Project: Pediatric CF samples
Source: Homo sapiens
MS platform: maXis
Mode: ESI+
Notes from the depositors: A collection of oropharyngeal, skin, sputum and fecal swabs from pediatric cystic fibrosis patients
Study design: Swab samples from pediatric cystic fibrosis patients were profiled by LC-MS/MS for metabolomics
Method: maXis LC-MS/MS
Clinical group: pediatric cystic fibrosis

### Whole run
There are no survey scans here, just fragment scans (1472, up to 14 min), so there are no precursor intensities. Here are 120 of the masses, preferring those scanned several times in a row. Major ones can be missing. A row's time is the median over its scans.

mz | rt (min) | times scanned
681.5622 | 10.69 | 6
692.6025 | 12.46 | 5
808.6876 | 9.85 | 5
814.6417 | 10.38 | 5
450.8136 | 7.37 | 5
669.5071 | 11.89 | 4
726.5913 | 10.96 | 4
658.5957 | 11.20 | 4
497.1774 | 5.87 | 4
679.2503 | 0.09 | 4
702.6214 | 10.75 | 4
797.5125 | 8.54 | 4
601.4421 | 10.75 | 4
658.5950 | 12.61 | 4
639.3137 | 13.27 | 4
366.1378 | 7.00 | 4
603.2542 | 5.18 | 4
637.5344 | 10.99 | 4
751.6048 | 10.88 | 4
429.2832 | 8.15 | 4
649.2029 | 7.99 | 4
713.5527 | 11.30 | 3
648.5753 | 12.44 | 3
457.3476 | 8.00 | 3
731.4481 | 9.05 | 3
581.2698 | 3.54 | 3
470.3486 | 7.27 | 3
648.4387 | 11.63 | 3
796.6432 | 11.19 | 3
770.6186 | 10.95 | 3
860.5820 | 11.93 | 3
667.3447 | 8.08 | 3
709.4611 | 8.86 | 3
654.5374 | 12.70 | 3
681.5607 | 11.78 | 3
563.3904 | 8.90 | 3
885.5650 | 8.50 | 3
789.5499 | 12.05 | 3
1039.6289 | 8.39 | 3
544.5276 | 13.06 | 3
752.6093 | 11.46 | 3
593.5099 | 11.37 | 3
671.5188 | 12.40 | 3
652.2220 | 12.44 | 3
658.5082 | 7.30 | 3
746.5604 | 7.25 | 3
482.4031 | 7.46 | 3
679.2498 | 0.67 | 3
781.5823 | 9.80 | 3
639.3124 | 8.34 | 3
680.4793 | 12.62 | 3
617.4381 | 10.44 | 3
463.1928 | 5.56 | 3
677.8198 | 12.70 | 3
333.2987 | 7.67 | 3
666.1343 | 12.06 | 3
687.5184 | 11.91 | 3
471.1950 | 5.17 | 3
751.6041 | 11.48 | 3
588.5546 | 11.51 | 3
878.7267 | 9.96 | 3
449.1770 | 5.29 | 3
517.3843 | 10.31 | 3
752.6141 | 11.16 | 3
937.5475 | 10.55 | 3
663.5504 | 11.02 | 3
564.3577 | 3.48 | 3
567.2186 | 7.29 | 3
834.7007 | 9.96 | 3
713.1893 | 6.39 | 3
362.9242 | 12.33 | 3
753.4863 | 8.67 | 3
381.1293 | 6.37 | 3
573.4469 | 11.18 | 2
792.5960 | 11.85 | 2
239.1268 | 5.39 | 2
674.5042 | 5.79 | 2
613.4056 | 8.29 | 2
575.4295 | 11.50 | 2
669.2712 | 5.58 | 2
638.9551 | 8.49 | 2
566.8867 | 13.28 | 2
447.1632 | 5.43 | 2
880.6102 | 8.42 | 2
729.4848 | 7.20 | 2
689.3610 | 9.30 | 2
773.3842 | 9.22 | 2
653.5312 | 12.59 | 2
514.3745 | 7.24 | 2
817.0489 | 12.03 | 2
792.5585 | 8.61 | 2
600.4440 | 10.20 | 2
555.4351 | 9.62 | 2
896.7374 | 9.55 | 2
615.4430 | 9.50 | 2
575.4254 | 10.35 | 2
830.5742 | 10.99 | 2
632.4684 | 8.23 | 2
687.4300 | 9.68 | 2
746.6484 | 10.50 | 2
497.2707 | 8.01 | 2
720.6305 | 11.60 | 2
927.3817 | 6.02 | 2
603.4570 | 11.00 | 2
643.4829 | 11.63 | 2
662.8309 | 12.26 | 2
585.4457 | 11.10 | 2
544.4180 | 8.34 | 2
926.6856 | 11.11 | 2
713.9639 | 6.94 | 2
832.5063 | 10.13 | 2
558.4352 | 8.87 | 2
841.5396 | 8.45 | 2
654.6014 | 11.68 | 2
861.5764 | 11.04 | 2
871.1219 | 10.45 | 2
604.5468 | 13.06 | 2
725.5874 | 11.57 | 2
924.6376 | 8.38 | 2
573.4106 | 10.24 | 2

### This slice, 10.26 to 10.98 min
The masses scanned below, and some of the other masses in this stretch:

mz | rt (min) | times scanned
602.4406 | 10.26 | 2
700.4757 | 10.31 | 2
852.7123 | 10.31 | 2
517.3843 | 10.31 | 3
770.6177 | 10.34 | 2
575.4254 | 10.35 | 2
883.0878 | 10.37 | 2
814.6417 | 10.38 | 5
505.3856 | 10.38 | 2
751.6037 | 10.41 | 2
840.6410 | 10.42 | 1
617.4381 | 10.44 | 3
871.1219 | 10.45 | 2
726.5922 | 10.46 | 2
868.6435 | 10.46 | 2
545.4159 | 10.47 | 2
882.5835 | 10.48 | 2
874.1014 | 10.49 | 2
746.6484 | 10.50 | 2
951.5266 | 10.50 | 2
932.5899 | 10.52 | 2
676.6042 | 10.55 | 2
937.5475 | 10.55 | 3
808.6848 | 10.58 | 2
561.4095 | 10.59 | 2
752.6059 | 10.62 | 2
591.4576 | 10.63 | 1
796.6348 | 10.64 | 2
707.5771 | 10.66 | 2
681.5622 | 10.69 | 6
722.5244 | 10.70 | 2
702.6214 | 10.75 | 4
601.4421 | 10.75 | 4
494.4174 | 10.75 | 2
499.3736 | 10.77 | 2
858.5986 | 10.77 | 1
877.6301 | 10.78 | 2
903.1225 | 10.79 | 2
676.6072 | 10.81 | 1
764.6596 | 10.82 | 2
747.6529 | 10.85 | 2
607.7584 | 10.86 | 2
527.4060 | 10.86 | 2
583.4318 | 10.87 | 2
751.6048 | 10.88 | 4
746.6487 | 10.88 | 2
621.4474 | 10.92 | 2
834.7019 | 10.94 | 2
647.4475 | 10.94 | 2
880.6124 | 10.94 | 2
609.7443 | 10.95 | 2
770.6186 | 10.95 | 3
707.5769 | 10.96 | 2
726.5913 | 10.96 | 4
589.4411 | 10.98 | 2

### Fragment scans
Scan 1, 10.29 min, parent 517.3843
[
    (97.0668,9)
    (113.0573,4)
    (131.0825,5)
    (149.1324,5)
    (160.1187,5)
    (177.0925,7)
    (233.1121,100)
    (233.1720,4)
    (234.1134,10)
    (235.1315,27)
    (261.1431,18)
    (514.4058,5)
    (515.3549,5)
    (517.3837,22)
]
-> Ion formula probably C30H54NaO5+. Another ion of the same compound would help confirm this. Much of the strong signal is not assigned to this ion.

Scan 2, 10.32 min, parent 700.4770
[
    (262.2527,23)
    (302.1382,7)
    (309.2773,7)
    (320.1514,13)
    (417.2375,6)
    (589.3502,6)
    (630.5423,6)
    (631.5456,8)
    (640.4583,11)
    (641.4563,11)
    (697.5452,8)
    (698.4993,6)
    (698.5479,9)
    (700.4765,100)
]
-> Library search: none. No formula scored well. Mass differences fit C2H4O2 to 640.4583.

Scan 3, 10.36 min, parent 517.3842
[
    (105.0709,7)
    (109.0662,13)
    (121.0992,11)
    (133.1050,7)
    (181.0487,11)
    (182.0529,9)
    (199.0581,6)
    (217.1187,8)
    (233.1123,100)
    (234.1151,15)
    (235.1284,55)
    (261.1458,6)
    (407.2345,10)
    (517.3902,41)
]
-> Ion formula probably C30H54NaO5+. Another ion of the same compound would help confirm this.

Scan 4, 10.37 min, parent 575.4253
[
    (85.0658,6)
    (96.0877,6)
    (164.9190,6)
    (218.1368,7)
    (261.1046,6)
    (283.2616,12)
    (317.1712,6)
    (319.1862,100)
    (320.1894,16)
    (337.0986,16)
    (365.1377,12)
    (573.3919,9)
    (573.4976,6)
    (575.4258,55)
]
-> Ion formula probably C35H59O6+. A better scan would help confirm this. Much of the strong signal is not assigned to this ion.

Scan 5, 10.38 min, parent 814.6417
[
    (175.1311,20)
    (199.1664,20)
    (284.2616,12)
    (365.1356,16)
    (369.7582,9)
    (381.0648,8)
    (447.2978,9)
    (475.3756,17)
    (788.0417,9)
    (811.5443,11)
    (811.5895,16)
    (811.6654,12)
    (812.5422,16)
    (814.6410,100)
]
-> Ion formula probably C46H88NO10+. A better scan would help confirm this.

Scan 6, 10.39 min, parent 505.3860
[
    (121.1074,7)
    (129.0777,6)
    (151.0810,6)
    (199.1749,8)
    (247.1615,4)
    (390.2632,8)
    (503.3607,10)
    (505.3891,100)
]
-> Ion formula probably C31H53O5+. A better scan would help confirm this.

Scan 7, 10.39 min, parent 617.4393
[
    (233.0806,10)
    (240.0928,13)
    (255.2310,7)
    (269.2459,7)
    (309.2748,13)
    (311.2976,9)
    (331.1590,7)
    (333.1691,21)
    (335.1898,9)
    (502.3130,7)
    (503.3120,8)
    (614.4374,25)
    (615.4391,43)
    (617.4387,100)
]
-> Ion formula probably C35H62NaO7+. Another ion of the same compound would help confirm this.

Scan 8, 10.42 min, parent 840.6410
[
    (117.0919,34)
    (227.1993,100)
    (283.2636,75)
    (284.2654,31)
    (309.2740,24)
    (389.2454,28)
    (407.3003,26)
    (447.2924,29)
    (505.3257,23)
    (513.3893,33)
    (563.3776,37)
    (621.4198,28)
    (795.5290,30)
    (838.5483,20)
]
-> Ion formula probably C44H90NO13+. A better scan would help confirm this.

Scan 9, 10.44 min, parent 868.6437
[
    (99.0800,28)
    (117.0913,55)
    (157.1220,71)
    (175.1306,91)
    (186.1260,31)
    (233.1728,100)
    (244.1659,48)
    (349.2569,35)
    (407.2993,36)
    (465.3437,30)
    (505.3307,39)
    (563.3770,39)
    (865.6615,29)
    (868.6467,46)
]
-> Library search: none. No formula scored well. Low-mass fragments fit 157.1220 C9H17O2+, 117.0913 C6H13O2+.

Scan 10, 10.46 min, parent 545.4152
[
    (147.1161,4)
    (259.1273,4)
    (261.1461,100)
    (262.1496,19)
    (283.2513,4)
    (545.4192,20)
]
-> Ion formula probably C32H58NaO5+.

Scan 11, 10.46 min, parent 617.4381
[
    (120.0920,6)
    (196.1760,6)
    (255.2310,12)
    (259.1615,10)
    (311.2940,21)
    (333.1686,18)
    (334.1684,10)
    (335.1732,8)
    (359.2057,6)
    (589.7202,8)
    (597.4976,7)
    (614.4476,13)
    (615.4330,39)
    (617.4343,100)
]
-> Ion formula probably C35H62NaO7+. Another ion of the same compound would help confirm this.

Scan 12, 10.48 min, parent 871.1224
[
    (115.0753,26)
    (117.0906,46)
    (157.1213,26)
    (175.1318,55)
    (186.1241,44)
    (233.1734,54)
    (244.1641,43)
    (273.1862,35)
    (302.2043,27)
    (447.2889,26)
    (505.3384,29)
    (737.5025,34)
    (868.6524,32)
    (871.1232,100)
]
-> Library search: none. No formula scored well. Low-mass fragments fit 115.0753 C6H11O2+.

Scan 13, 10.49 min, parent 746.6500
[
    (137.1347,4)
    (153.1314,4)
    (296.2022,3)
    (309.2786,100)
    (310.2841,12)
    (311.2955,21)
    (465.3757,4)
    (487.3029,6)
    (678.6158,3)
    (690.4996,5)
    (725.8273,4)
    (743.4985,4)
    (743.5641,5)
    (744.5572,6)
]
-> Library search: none. Ranked ion formulas (unconfirmed): C43H88NO8+, score 0.19.

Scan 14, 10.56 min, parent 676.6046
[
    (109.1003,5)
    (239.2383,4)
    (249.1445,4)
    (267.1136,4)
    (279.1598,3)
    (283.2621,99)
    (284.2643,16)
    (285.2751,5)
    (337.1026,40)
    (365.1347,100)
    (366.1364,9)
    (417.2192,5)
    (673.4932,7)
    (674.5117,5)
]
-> Ion formula probably C39H82NO7+.

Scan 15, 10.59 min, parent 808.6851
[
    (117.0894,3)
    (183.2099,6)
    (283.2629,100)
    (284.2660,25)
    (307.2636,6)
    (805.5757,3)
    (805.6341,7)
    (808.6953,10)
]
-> Ion formula probably C45H94NO10+.
Chance of each structure for C45H90O10 [M+NH4]+: 0.48 CCCCCCCCCCCCCCCC(=O)OCCOCCOCCOCCOCCOCCOCCOCCOCCCCCCCCCCCCC; 0.52 something else

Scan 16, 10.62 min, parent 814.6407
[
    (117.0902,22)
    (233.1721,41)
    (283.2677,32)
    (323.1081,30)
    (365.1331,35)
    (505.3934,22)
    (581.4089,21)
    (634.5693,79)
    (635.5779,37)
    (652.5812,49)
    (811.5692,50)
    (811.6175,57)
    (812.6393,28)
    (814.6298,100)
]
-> Ion formula probably C46H88NO10+. A better scan would help confirm this.

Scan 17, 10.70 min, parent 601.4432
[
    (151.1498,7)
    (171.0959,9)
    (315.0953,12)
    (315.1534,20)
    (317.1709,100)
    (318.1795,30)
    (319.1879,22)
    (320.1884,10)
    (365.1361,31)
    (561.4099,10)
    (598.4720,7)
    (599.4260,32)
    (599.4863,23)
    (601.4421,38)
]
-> Ion formula probably C37H61O6+. A better scan would help confirm this. Much of the strong signal is not assigned to this ion.

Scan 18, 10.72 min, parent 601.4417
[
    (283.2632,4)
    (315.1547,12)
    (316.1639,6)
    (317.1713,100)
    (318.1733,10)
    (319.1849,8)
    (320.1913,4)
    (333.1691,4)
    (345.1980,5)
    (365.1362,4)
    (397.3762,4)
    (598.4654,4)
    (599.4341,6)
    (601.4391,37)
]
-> Ion formula probably C37H61O6+. A better scan would help confirm this. Much of the strong signal is not assigned to this ion.

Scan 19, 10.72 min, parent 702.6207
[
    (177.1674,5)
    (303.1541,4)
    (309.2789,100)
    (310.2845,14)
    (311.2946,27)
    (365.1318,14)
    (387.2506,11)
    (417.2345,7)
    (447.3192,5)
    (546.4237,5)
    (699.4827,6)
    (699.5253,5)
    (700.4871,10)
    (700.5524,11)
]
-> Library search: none. Ranked ion formulas (unconfirmed): C41H84NO7+, score 0.34.

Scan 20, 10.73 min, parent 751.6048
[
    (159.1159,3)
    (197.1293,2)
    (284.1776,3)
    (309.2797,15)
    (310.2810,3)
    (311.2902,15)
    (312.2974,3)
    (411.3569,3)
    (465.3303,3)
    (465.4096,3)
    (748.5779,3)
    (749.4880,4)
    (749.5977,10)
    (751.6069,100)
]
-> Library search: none. No formula scored well. Low-mass fragments fit 159.1159 C12H15+.

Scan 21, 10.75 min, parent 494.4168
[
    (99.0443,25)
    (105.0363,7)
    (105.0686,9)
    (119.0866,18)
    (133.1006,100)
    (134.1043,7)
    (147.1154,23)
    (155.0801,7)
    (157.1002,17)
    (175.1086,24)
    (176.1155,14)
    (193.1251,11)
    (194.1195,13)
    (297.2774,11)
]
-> Ion formula probably C30H56NO4+. A better scan would help confirm this.
Chance of each structure for C30H52O4 [M+NH4]+: 0.12 MOGROL, CC(CCC(O)C(C)(C)O)C1CCC2(C)C3CC=C4C(CCC(O)C4(C)C)C3(C)C(O)CC12C; 0.88 something else

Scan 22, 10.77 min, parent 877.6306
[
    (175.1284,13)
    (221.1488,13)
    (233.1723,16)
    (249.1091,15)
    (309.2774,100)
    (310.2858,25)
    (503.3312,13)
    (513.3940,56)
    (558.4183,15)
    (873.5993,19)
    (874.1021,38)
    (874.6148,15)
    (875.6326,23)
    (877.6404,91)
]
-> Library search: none. No formula scored well.

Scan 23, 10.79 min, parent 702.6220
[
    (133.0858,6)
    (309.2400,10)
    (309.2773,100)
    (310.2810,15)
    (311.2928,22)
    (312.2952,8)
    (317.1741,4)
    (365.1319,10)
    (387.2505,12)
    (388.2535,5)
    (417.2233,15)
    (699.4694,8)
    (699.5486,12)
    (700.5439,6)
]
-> Ion formula probably C41H84NO7+. Another ion of the same compound would help confirm this.

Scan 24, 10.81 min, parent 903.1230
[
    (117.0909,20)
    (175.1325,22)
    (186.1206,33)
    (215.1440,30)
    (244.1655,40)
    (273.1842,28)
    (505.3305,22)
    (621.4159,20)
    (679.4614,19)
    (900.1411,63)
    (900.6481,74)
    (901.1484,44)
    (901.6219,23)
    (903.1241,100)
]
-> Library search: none. No formula scored well. Low-mass fragments fit 117.0909 C6H13O2+.

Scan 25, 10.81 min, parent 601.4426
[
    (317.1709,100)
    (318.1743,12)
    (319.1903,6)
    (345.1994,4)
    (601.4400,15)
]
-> Ion formula probably C37H61O6+. A better scan would help confirm this. Much of the strong signal is not assigned to this ion.

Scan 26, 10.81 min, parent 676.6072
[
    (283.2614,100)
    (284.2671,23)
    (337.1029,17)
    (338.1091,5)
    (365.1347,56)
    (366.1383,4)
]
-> [M+NH4]+ of C39H78O7; probably CCCCCCCCCCCCCCCC(=O)OCCOCCOCCOCCOCCOCCCCCCCCCCCCC or a near isomer.

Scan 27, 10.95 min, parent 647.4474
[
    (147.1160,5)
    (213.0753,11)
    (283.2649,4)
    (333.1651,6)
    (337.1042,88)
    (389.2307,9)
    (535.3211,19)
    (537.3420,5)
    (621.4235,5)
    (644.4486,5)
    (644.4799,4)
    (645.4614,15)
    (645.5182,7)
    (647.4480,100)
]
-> Ion formula probably C36H64NaO8+.

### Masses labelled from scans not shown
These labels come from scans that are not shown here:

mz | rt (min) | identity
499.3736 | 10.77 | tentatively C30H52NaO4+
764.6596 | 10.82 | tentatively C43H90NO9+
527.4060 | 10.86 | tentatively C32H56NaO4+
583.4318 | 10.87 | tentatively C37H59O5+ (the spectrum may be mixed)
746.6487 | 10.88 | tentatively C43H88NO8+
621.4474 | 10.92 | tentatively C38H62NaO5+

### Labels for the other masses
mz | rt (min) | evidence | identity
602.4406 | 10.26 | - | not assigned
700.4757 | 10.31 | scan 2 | not assigned
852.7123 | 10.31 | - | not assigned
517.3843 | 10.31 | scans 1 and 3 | tentatively C30H54NaO5+ (the spectrum may be mixed)
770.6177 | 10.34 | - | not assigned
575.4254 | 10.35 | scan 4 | tentatively C35H59O6+ (the spectrum may be mixed)
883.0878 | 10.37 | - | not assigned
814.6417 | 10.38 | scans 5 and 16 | tentatively C46H88NO10+
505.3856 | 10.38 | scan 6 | tentatively C31H53O5+
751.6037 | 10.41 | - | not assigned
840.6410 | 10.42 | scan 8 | tentatively C44H90NO13+
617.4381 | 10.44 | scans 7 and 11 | tentatively C35H62NaO7+
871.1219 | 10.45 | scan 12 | not assigned
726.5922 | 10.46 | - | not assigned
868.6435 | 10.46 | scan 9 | not assigned
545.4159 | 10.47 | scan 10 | tentatively C32H58NaO5+
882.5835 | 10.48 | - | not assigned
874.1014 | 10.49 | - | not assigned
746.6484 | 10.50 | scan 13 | not assigned
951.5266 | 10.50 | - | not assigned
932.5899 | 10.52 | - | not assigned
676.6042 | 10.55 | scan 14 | tentatively C39H82NO7+
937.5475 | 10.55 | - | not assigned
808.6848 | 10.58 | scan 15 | tentatively C45H94NO10+
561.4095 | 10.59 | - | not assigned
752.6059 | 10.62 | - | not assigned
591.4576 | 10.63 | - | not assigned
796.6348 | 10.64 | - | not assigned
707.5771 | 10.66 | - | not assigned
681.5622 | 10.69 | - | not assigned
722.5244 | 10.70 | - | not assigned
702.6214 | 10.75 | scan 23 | tentatively C41H84NO7+
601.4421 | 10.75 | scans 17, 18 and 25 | tentatively C37H61O6+ (the spectrum may be mixed)
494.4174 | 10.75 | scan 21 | tentatively C30H56NO4+
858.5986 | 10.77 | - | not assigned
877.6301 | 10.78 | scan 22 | not assigned
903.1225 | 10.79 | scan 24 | not assigned
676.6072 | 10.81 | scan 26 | likely CCCCCCCCCCCCCCCC(=O)OCCOCCOCCOCCOCCOCCCCCCCCCCCCC or an isomer, C39H78O7 [M+NH4]+, usually a lab contaminant
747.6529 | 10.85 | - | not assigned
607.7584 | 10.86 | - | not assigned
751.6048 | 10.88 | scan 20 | not assigned
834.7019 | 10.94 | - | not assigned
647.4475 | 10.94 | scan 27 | tentatively C36H64NaO8+
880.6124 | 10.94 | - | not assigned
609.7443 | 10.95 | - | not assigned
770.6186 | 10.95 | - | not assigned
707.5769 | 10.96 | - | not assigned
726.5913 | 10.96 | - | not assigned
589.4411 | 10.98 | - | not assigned